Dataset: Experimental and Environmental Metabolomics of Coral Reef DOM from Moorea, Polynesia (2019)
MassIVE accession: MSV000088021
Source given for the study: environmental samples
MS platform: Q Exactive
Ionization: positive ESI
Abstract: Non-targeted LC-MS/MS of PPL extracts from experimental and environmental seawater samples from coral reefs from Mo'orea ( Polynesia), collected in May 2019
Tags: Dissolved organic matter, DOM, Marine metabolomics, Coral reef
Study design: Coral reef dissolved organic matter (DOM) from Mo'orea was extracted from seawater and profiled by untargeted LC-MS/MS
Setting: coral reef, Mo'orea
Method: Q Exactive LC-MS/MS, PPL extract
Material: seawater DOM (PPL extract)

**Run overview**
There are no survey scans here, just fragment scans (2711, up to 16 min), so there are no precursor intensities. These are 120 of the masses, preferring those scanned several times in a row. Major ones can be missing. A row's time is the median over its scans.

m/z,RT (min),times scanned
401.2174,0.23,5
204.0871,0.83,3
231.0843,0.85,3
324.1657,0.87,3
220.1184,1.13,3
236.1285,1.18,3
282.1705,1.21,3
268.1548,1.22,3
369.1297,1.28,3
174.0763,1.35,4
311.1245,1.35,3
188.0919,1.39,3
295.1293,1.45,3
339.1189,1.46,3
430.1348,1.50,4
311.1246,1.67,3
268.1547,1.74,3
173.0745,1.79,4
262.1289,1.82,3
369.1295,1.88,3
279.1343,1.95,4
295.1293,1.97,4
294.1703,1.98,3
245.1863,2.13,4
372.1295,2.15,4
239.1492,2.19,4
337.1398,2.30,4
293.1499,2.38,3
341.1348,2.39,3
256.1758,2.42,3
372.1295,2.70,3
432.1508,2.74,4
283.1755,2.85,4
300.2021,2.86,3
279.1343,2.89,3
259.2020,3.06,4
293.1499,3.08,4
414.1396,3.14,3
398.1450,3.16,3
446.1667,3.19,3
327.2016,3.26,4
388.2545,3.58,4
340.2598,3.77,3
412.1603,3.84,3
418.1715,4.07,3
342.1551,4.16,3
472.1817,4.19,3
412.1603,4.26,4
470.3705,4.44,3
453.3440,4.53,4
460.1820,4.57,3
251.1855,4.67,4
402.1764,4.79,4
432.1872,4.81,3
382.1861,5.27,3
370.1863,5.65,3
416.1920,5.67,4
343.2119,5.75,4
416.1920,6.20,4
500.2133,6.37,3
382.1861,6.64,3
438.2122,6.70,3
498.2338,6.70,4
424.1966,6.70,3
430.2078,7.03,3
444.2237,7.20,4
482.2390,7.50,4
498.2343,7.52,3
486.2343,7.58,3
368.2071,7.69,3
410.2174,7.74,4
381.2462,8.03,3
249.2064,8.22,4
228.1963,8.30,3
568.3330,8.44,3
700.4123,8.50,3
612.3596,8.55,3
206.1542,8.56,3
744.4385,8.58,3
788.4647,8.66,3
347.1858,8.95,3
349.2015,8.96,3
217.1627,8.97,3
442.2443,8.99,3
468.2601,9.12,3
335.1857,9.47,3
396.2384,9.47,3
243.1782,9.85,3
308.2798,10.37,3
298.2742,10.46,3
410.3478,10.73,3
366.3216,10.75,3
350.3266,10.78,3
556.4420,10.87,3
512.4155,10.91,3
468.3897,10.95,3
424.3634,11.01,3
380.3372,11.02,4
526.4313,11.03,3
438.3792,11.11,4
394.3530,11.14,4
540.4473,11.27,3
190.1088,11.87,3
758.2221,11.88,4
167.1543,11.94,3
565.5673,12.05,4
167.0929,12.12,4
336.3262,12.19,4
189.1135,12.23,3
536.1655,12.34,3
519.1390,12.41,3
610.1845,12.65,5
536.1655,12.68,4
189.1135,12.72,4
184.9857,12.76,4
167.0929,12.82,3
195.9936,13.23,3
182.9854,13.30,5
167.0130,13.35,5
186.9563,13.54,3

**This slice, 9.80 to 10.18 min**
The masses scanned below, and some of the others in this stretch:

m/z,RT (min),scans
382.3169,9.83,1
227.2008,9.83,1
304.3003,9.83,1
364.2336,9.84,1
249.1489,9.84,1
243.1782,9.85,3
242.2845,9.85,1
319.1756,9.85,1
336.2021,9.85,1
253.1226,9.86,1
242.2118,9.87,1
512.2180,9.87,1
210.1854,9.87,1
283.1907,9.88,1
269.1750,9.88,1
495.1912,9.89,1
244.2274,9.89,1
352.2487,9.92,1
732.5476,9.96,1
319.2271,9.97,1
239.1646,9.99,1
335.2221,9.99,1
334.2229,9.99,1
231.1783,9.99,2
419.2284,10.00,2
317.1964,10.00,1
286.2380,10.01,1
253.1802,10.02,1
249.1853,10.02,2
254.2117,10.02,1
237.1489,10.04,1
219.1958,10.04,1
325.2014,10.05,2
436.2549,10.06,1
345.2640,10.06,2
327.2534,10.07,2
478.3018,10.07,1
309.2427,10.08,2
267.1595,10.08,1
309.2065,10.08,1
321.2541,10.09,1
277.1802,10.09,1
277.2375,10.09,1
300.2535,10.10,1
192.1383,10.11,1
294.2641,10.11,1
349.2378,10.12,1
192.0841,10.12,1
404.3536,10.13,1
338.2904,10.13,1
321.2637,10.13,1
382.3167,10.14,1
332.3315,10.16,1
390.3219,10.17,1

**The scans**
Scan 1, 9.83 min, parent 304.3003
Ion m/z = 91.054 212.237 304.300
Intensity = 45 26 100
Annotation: [M]+ of C21H38N: Benzododecinium, CCCCCCCCCCCC[N+](C)(C)Cc1ccccc1, or an isomer much like it. (p = 0.97).
Peak assignments:
- 91.054 C7H7+
- 212.237 C14H30N+ (C7H8 lost)
- 304.300 C21H38N+ precursor

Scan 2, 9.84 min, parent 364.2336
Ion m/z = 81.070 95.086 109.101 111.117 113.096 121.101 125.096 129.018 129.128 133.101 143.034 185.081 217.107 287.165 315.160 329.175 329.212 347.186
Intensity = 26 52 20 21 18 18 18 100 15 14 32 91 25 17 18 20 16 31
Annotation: Likely formula C17H30O7 ([M+NH4]+, ion C17H34NO7+). A better scan would help confirm this. (p = 0.91).
Peak assignments:
- 81.070 C6H9+
- 95.086 C7H11+
- 109.101 C8H13+
- 111.117 C8H15+
- 113.096 C7H13O+
- 121.101 C9H13+
- 125.096 C8H13O+
- 129.018 C5H5O4+
- 129.128 C8H17O+
- 133.101 C10H13+
- 143.034 C6H7O4+
- 185.081 C9H13O4+
- 217.107 C10H17O5+ (C7H17NO2 lost)

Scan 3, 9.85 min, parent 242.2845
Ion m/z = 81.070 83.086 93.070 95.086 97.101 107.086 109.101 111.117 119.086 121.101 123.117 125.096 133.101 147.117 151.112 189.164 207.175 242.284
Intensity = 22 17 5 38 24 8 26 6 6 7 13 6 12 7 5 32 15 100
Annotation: Tentative composition C16H36N+.

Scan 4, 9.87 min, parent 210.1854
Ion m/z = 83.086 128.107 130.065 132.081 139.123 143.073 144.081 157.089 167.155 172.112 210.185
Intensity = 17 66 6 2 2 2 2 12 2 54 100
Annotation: Composition C13H24NO+; not identified further. A better scan would help confirm this. (p = 0.98).
Possible structures for C13H23NO [M+H]+ (probability):
- N,N-dicyclohexylformamide, O=CN(C1CCCCC1)C1CCCCC1 19%
- N-cyclohexylcyclohexanecarboxamide, O=C(NC1CCCCC1)C1CCCCC1 5%
- none of these 76%
Peak assignments:
- 83.086 C6H11+ (C7H13NO lost)
- 128.107 C7H14NO+ (C6H10 lost)
- 210.185 C13H24NO+ precursor

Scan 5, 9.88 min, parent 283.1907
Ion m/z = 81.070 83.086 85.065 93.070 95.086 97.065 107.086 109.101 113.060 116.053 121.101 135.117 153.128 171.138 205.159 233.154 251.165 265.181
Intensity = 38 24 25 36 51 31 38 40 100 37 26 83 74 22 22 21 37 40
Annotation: Composition C16H27O4+; not identified further. (p = 1.00).
Peak assignments:
- 81.070 C6H9+
- 83.086 C6H11+
- 85.065 C5H9O+ (C11H18O3 lost)
- 93.070 C7H9+ (C9H18O4 lost)
- 95.086 C7H11+ (C9H16O4 lost)
- 97.065 C6H9O+ (C10H18O3 lost)
- 107.086 C8H11+ (C8H16O4 lost)
- 109.101 C8H13+ (C8H14O4 lost)
- 113.060 C6H9O2+ (C10H18O2 lost)
- 121.101 C9H13+ (C7H14O4 lost)
- 135.117 C10H15+ (C6H12O4 lost)
- 153.128 C10H17O+ (C6H10O3 lost)
- 171.138 C10H19O2+ (C6H8O2 lost)
- 205.159 C14H21O+ (C2H6O3 lost)
- 233.154 C15H21O2+
- 251.165 C15H23O3+ (CH4O lost)
- 265.181 C16H25O3+ (H2O lost)

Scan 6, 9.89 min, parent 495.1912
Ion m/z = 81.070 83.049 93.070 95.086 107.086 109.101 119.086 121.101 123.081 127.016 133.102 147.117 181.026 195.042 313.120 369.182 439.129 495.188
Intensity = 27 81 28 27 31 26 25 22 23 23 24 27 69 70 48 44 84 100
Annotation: Precursor loses C4H8 to 439.129. Formula candidates: C21H37O9P2+, score 0.84. If right, neutral C21H36O9P2, [M+H]+. Assuming C21H37O9P2+: assigned ions: 439.129 C17H29O9P2+, 369.182 C19H30O5P+, 313.120 C15H22O5P+, 195.042 C6H12O5P+, 181.026 C5H10O5P+, 147.117 C11H15+, 133.102 C10H13+, 127.016 C2H8O4P+, 123.081 C8H11O+, 121.101 C9H13+, 119.086 C9H11+, 109.101 C8H13+, 107.086 C8H11+, 95.086 C7H11+, 93.070 C7H9+, 83.049 C5H7O+, 81.070 C6H9+.

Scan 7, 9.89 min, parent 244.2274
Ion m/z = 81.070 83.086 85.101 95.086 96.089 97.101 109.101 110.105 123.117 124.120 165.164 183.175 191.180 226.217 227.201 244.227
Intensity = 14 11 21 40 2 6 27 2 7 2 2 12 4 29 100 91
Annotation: [M+H]+ of C14H29NO2; a weak lead is N-lauroylethanolamine, CCCCCCCCCCCC(=O)NCCO or something close to it. (p = 0.51). Class: Organonitrogen compounds.
Peak assignments:
- 81.070 C6H9+
- 83.086 C6H11+ (C8H19NO2 lost)
- 85.101 C6H13+ (C8H17NO2 lost)
- 95.086 C7H11+
- 97.101 C7H13+ (C7H17NO2 lost)
- 109.101 C8H13+
- 123.117 C9H15+
- 183.175 C12H23O+ (C2H7NO lost)
- 226.217 C14H28NO+ (H2O lost)
- 227.201 C14H27O2+ (NH3 lost)
- 244.227 C14H30NO2+ precursor

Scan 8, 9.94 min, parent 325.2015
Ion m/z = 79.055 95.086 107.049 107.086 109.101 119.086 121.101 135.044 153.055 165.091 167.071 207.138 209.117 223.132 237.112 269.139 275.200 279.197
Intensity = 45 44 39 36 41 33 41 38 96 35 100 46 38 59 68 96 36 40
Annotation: Composition C18H29O5+; not identified further. (p = 0.99).
Peak assignments:
- 79.055 C6H7+
- 95.086 C7H11+
- 107.049 C7H7O+
- 107.086 C8H11+
- 109.101 C8H13+
- 119.086 C9H11+
- 121.101 C9H13+
- 135.044 C8H7O2+ (C10H22O3 lost)
- 153.055 C8H9O3+ (C10H20O2 lost)
- 165.091 C10H13O2+ (C8H16O3 lost)
- 167.071 C9H11O3+ (C9H18O2 lost)
- 207.138 C13H19O2+ (C5H10O3 lost)
- 209.117 C12H17O3+ (C6H12O2 lost)
- 223.132 C13H19O3+ (C5H10O2 lost)
- 237.112 C13H17O4+ (C5H12O lost)
- 269.139 C14H21O5+ (C4H8 lost)

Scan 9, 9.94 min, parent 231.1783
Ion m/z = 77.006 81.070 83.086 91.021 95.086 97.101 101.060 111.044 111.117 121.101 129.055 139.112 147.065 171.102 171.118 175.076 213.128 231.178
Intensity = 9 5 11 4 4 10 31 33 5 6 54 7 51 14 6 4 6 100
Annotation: Composition C13H27OS+; not identified further. A better scan would help confirm this. Much of the strong signal is not assigned to this ion.

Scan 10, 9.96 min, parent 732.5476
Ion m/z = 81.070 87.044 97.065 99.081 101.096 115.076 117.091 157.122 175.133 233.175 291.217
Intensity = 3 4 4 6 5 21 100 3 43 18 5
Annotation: Tentatively PPG (12), CC(O)COC(C)COC(C)COC(C)COC(C)COC(C)COC(C)COC(C)COC(C)COC(C)COC(C)COC(C)CO (C36H74O13, [M+NH4]+). (p = 0.68).
Possible structures for C36H74O13 [M+NH4]+ (probability):
- PPG (12), CC(O)COC(C)COC(C)COC(C)COC(C)COC(C)COC(C)COC(C)COC(C)COC(C)COC(C)COC(C)CO 68%
- OCCCOCCCOCCCOCCCOCCCOCCCOCCCOCCCOCCCOCCCOCCCOCCCO 5%
- none of these 27%
Peak assignments:
- 87.044 C4H7O2+
- 97.065 C6H9O+
- 99.081 C6H11O+
- 101.096 C6H13O+
- 115.076 C6H11O2+
- 117.091 C6H13O2+
- 175.133 C9H19O3+
- 233.175 C12H25O4+
- 291.217 C15H31O5+

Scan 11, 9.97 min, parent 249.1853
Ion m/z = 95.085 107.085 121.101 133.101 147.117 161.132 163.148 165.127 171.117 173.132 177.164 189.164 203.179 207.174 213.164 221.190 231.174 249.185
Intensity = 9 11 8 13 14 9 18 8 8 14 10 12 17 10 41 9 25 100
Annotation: Likely formula C16H24O2 ([M+H]+, ion C16H25O2+). (p = 0.77).
Peak assignments:
- 95.085 C7H11+ (C9H14O2 lost)
- 107.085 C8H11+ (C8H14O2 lost)
- 121.101 C9H13+ (C7H12O2 lost)
- 133.101 C10H13+ (C6H12O2 lost)
- 147.117 C11H15+ (C5H10O2 lost)
- 161.132 C12H17+ (C4H8O2 lost)
- 163.148 C12H19+ (C4H6O2 lost)
- 165.127 C11H17O+ (C5H8O lost)
- 171.117 C13H15+
- 173.132 C13H17+ (C3H8O2 lost)
- 177.164 C13H21+ (C3H4O2 lost)
- 189.164 C14H21+ (C2H4O2 lost)
- 203.179 C15H23+ (CH2O2 lost)
- 207.174 C14H23O+ (C2H2O lost)
- 213.164 C16H21+ (2 H2O lost)
- 221.190 C15H25O+ (CO lost)
- 231.174 C16H23O+ (H2O lost)
- 249.185 C16H25O2+ precursor

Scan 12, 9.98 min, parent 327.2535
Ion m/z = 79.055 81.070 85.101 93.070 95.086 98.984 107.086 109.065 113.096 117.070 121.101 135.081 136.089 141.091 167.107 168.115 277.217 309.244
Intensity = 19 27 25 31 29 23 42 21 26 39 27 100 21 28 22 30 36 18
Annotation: Likely formula C19H34O4 ([M+H]+, ion C19H35O4+). (p = 0.84).
Peak assignments:
- 79.055 C6H7+
- 81.070 C6H9+
- 85.101 C6H13+
- 93.070 C7H9+
- 95.086 C7H11+
- 107.086 C8H11+
- 109.065 C7H9O+
- 113.096 C7H13O+
- 117.070 C9H9+
- 121.101 C9H13+
- 135.081 C9H11O+
- 136.089 C9H12O+•
- 141.091 C8H13O2+ (C11H22O2 lost)
- 167.107 C10H15O2+ (C9H20O2 lost)
- 277.217 C18H29O2+

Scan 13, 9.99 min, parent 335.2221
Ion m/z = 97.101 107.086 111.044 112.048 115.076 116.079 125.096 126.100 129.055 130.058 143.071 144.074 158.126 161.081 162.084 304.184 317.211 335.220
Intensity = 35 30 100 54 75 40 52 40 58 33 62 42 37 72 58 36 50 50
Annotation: Composition C20H31O4+; not identified further. (p = 1.00).
Peak assignments:
- 97.101 C7H13+
- 107.086 C8H11+
- 111.044 C6H7O2+
- 115.076 C6H11O2+
- 125.096 C8H13O+
- 129.055 C6H9O3+
- 143.071 C7H11O3+ (C13H20O lost)
- 161.081 C7H13O4+ (C13H18 lost)
- 317.211 C20H29O3+ (H2O lost)
- 335.220 C20H31O4+ precursor

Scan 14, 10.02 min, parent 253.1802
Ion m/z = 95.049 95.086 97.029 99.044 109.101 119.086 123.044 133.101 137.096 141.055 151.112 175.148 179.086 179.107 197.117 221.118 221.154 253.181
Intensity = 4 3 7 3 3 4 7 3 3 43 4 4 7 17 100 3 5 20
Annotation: Composition C15H25O3+; not identified further. (p = 1.00).
Peak assignments:
- 97.029 C5H5O2+ (C10H20O lost)
- 123.044 C7H7O2+ (C8H18O lost)
- 141.055 C7H9O3+ (C8H16 lost)
- 179.107 C11H15O2+ (C4H10O lost)
- 197.117 C11H17O3+ (C4H8 lost)
- 221.154 C14H21O2+ (CH4O lost)
- 253.181 C15H25O3+ precursor

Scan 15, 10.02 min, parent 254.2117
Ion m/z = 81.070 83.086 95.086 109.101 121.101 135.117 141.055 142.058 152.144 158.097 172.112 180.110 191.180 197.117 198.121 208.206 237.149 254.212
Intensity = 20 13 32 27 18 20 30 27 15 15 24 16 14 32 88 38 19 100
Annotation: Composition C15H28NO2+; not identified further.

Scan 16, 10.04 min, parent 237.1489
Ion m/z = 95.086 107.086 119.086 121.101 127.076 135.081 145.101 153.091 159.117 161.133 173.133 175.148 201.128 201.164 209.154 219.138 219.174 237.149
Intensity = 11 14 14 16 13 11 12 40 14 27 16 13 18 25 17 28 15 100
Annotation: Composition C14H21O3+; not identified further. (p = 1.00).
Peak assignments:
- 95.086 C7H11+ (C7H10O3 lost)
- 107.086 C8H11+ (C6H10O3 lost)
- 119.086 C9H11+ (C5H10O3 lost)
- 121.101 C9H13+ (C5H8O3 lost)
- 127.076 C7H11O2+ (C7H10O lost)
- 135.081 C9H11O+ (C5H10O2 lost)
- 145.101 C11H13+ (C3H8O3 lost)
- 153.091 C9H13O2+ (C5H8O lost)
- 159.117 C12H15+ (C2H6O3 lost)
- 161.133 C12H17+ (C2H4O3 lost)
- 173.133 C13H17+ (CH2O2 + H2O lost)
- 175.148 C13H19+ (CH2O3 lost)
- 201.128 C14H17O+ (2 H2O lost)
- 209.154 C13H21O2+ (CO lost)
- 219.138 C14H19O2+ (H2O lost)
- 237.149 C14H21O3+ precursor

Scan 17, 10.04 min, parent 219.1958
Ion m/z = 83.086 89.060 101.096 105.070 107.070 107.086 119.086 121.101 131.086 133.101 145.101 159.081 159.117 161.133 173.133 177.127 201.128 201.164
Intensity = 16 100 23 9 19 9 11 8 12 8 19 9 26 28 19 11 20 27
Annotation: [M+H]+ of C12H26O3; a weak lead is 1-[2-(2-butoxyethoxy)ethoxy]butane, CCCCOCCOCCOCCCC or something close to it.

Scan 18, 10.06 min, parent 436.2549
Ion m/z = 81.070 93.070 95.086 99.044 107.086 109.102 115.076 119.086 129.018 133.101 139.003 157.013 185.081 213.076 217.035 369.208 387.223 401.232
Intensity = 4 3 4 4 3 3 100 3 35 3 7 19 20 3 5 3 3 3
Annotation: [M+NH4]+ of C20H34O9; a weak lead is CCCCOC(=O)COC(=O)CC(O)(CC(=O)OCCCC)C(=O)OCCCC or something close to it. (p = 0.52).
Peak assignments:
- 115.076 C6H11O2+
- 129.018 C5H5O4+
- 157.013 C6H5O5+
- 185.081 C9H13O4+
- 217.035 C8H9O7+

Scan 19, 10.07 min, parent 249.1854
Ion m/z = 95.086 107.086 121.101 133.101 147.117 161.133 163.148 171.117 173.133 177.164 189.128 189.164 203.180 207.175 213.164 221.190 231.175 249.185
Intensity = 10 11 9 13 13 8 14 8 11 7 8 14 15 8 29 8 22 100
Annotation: Composition C16H25O2+; not identified further. (p = 1.00).
Peak assignments:
- 95.086 C7H11+ (C9H14O2 lost)
- 107.086 C8H11+ (C8H14O2 lost)
- 121.101 C9H13+ (C7H12O2 lost)
- 133.101 C10H13+ (C6H12O2 lost)
- 147.117 C11H15+ (C5H10O2 lost)
- 161.133 C12H17+ (C4H8O2 lost)
- 163.148 C12H19+ (C4H6O2 lost)
- 171.117 C13H15+
- 173.133 C13H17+ (C3H8O2 lost)
- 177.164 C13H21+ (C3H4O2 lost)
- 189.128 C13H17O+ (C3H8O lost)
- 189.164 C14H21+ (C2H4O2 lost)
- 203.180 C15H23+ (CH2O2 lost)
- 207.175 C14H23O+ (C2H2O lost)
- 213.164 C16H21+ (2 H2O lost)
- 221.190 C15H25O+ (CO lost)
- 231.175 C16H23O+ (H2O lost)
- 249.185 C16H25O2+ precursor

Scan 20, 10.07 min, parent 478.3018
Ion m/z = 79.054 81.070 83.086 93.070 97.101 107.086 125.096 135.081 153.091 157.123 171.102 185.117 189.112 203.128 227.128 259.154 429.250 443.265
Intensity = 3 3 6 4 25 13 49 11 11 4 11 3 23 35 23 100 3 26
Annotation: Tentative composition C23H44NO9+.
Peak assignments:
- 83.086 C6H11+
- 97.101 C7H13+
- 107.086 C8H11+
- 125.096 C8H13O+
- 135.081 C9H11O+
- 153.091 C9H13O2+
- 157.123 C9H17O2+
- 171.102 C9H15O3+
- 189.112 C9H17O4+
- 203.128 C10H19O4+
- 227.128 C12H19O4+
- 259.154 C13H23O5+
- 443.265 C23H39O8+ (H2O + NH3 lost)

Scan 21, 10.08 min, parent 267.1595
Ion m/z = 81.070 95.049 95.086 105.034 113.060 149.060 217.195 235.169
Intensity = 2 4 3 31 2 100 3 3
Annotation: Tentatively 2-(2-butoxyethoxy)ethyl benzoate, CCCCOCCOCCOC(=O)c1ccccc1 (C15H22O4, [M+H]+). (p = 0.70). Class: Benzene and substituted derivatives.
Possible structures for C15H22O4 [M+H]+ (probability):
- 2-(2-butoxyethoxy)ethyl benzoate, CCCCOCCOCCOC(=O)c1ccccc1 70%
- none of these 30%
Peak assignments:
- 105.034 C7H5O+ (C8H18O3 lost)
- 149.060 C9H9O2+ (C6H14O2 lost)

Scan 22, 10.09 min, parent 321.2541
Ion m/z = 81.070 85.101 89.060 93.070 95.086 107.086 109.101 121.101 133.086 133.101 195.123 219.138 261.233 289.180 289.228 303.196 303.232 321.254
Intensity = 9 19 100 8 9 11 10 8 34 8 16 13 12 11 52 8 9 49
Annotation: Tentative composition C19H33N2O2+. A better scan would help confirm this. (p = 0.89).
Peak assignments:
- 81.070 C6H9+
- 85.101 C6H13+
- 93.070 C7H9+
- 95.086 C7H11+
- 107.086 C8H11+
- 109.101 C8H13+
- 121.101 C9H13+
- 133.101 C10H13+ (C9H20N2O2 lost)
- 219.138 C14H19O2+ (C5H14N2 lost)
- 261.233 C17H29N2+ (C2H4O2 lost)
- 289.228 C18H29N2O+ (CH4O lost)
- 321.254 C19H33N2O2+ precursor

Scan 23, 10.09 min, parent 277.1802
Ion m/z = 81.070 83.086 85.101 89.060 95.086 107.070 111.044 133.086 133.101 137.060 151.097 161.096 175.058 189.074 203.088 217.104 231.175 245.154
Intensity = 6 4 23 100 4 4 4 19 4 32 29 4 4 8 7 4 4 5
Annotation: Likely formula C17H24O3 ([M+H]+, ion C17H25O3+). (p = 0.79).
Peak assignments:
- 81.070 C6H9+ (C11H16O3 lost)
- 85.101 C6H13+ (C11H12O3 lost)
- 107.070 C4H11O3+ (C13H14 lost)
- 111.044 C6H7O2+ (C11H18O lost)
- 137.060 C8H9O2+ (C9H16O lost)
- 245.154 C16H21O2+ (CH4O lost)

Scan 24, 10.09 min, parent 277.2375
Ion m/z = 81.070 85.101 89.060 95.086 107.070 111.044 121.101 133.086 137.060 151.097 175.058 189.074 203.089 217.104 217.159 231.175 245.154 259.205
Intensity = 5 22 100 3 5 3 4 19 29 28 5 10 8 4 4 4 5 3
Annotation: [M+H]+ of C15H32O4; a weak lead is 2-[2-(2-nonoxyethoxy)ethoxy]ethanol, CCCCCCCCCOCCOCCOCCO or something close to it. (p = 0.51).
Possible structures for C15H32O4 [M+H]+ (probability):
- 2-[2-(2-nonoxyethoxy)ethoxy]ethanol, CCCCCCCCCOCCOCCOCCO 25%
- none of these 75%
Peak assignments:
- 81.070 C6H9+
- 85.101 C6H13+ (C9H20O4 lost)
- 107.070 C4H11O3+ (C11H22O lost)
- 151.097 C6H15O4+ (C9H18 lost)

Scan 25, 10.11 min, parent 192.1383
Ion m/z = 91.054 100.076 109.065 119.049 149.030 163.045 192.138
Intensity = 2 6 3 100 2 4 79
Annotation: Composition C12H18NO+; not identified further. (p = 1.00). Class: Benzene and substituted derivatives.
Peak assignments:
- 100.076 C5H10NO+ (C7H8 lost)
- 119.049 C8H7O+ (C4H11N lost)
- 192.138 C12H18NO+ precursor

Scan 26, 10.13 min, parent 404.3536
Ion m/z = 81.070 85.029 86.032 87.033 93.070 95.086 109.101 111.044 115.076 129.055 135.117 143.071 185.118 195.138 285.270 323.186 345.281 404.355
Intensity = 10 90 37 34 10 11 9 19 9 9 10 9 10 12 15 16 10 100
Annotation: Precursor loses C3H9N to 345.281. Small ions: 143.071 C7H11O3+, 135.117 C10H15+, 129.055 C6H9O3+, 115.076 C6H11O2+, 111.044 C6H7O2+, 109.101 C8H13+, 95.086 C7H11+, 93.070 C7H9+, 85.029 C4H5O2+, 81.070 C6H9+.

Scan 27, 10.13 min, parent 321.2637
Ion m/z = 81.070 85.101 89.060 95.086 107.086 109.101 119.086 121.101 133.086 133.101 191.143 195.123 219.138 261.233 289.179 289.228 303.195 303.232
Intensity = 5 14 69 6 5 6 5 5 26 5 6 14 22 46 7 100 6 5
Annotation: Small ions: 133.086 C6H13O3+, 121.101 C9H13+, 119.086 C9H11+, 109.101 C8H13+, 107.086 C8H11+, 95.086 C7H11+, 89.060 C4H9O2+, 85.101 C6H13+. Possible markers: 133.086 (polyethylene glycol unit), 89.060 (polyethylene glycol unit).

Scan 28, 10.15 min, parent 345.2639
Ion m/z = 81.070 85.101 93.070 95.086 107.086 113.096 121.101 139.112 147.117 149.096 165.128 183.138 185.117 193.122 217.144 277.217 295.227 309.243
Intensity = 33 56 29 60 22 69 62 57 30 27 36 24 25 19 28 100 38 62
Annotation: Tentatively the lipid FA 18:1;O3 methyl ester (C19H36O5, [M+H]+). (p = 0.54).
Peak assignments:
- 81.070 C6H9+
- 85.101 C6H13+
- 93.070 C7H9+
- 95.086 C7H11+
- 107.086 C8H11+
- 113.096 C7H13O+
- 121.101 C9H13+
- 139.112 C9H15O+
- 147.117 C11H15+
- 149.096 C10H13O+
- 165.128 C11H17O+
- 183.138 C11H19O2+ (C8H18O3 lost)
- 185.117 C10H17O3+ (C9H20O2 lost)
- 217.144 C11H21O4+ (C8H16O lost)
- 277.217 C18H29O2+
- 295.227 C18H31O3+
- 309.243 C19H33O3+ (2 H2O lost)

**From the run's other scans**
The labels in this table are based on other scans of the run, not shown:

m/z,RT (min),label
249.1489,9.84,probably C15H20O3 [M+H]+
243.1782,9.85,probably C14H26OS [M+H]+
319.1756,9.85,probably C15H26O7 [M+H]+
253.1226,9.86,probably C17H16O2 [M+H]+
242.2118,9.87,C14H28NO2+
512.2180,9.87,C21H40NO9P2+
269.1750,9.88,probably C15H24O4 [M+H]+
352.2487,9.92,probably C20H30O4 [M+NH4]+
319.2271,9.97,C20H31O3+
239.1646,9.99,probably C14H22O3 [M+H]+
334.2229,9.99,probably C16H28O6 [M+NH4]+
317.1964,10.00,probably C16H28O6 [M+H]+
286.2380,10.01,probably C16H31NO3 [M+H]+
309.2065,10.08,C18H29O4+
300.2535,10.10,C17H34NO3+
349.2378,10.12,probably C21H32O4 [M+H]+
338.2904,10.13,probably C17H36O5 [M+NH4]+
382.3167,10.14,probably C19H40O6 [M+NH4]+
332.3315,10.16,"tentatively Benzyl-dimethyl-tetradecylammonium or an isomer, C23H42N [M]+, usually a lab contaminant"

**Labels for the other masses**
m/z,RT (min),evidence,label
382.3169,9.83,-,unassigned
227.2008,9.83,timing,probably [M+H-NH3]+ of the molecule that gives 244.2274 (tentatively N-lauroylethanolamine or an isomer)
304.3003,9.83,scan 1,"Benzododecinium or an isomer, C21H38N [M]+, usually a lab contaminant"
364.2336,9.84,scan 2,probably C17H30O7 [M+NH4]+
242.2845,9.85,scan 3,tentatively C16H36N+
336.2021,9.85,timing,probably [M+NH4]+ of the molecule that gives 319.1756 (C15H26O7)
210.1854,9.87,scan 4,probably C13H24NO+
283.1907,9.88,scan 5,C16H27O4+
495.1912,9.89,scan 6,unassigned
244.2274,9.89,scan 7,"tentatively N-lauroylethanolamine or an isomer, C14H29NO2 [M+H]+"
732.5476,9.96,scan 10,"tentatively PPG (12), C36H74O13 [M+NH4]+, usually a lab contaminant"
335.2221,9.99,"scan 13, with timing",probably [M+H]+ of the molecule that gives 352.2487 (C20H30O4)
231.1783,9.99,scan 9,probably C13H27OS+ (the spectrum may be mixed)
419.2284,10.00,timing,"probably [M+H]+ of the molecule that gives 436.2549 (C20H34O9), usually a lab contaminant"
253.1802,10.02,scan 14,C15H25O3+
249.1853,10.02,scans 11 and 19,probably C16H24O2 [M+H]+
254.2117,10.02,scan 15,probably C15H28NO2+
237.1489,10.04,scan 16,C14H21O3+
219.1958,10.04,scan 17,"tentatively 1-[2-(2-butoxyethoxy)ethoxy]butane or an isomer, C12H26O3 [M+H]+, usually a lab contaminant"
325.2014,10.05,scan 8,C18H29O5+
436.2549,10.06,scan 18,"tentatively CCCCOC(=O)COC(=O)CC(O)(CC(=O)OCCCC)C(=O)OCCCC or an isomer, C20H34O9 [M+NH4]+, usually a lab contaminant"
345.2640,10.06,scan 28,"tentatively FA 18:1;O3 methyl ester, C19H36O5 [M+H]+"
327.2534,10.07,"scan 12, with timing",probably [M+H-H2O]+ of the molecule that gives 345.2640 (tentatively FA 18:1;O3 methyl ester)
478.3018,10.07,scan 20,tentatively C23H44NO9+
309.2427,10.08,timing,probably [M+H-2H2O]+ of the molecule that gives 345.2640 (tentatively FA 18:1;O3 methyl ester)
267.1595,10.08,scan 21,"tentatively 2-(2-butoxyethoxy)ethyl benzoate, C15H22O4 [M+H]+, usually a lab contaminant"
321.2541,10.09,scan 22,tentatively C19H33N2O2+
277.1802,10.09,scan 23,probably C17H24O3 [M+H]+
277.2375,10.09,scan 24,"tentatively 2-[2-(2-nonoxyethoxy)ethoxy]ethanol or an isomer, C15H32O4 [M+H]+, usually a lab contaminant"
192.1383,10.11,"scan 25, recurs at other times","C12H18NO+ (perhaps background, or a peak's tail)"
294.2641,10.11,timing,"probably [M+NH4]+ of the molecule that gives 277.2375 (tentatively 2-[2-(2-nonoxyethoxy)ethoxy]ethanol or an isomer), usually a lab contaminant"
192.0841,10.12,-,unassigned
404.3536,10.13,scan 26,unassigned
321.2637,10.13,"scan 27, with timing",probably [M+H]+ of the molecule that gives 338.2904 (C17H36O5)
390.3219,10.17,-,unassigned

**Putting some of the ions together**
- At 9.85 min, 2 masses probably come from one molecule, C15H26O7: 319.1756 [M+H]+ and 336.2021 [M+NH4]+.
- At 9.89 min, 2 masses probably come from one molecule, tentatively N-lauroylethanolamine or an isomer (C14H29NO2): 244.2274 [M+H]+ and 227.2008 [M+H-NH3]+.
- At 9.92 min, 2 masses probably come from one molecule, C20H30O4: 352.2487 [M+NH4]+ and 335.2221 [M+H]+.
- At 10.06 min, 2 masses probably come from one molecule, tentatively CCCCOC(=O)COC(=O)CC(O)(CC(=O)OCCCC)C(=O)OCCCC or an isomer (C20H34O9), usually a lab contaminant: 436.2549 [M+NH4]+ and 419.2284 [M+H]+.
- At 10.06 min, 3 masses probably come from one molecule, tentatively FA 18:1;O3 methyl ester (C19H36O5): 345.2640 [M+H]+, 327.2534 [M+H-H2O]+ and 309.2427 [M+H-2H2O]+.
- At 10.09 min, 2 masses probably come from one molecule, tentatively 2-[2-(2-nonoxyethoxy)ethoxy]ethanol or an isomer (C15H32O4), usually a lab contaminant: 277.2375 [M+H]+ and 294.2641 [M+NH4]+.
- At 10.13 min, 2 masses probably come from one molecule, C17H36O5: 338.2904 [M+NH4]+ and 321.2637 [M+H]+.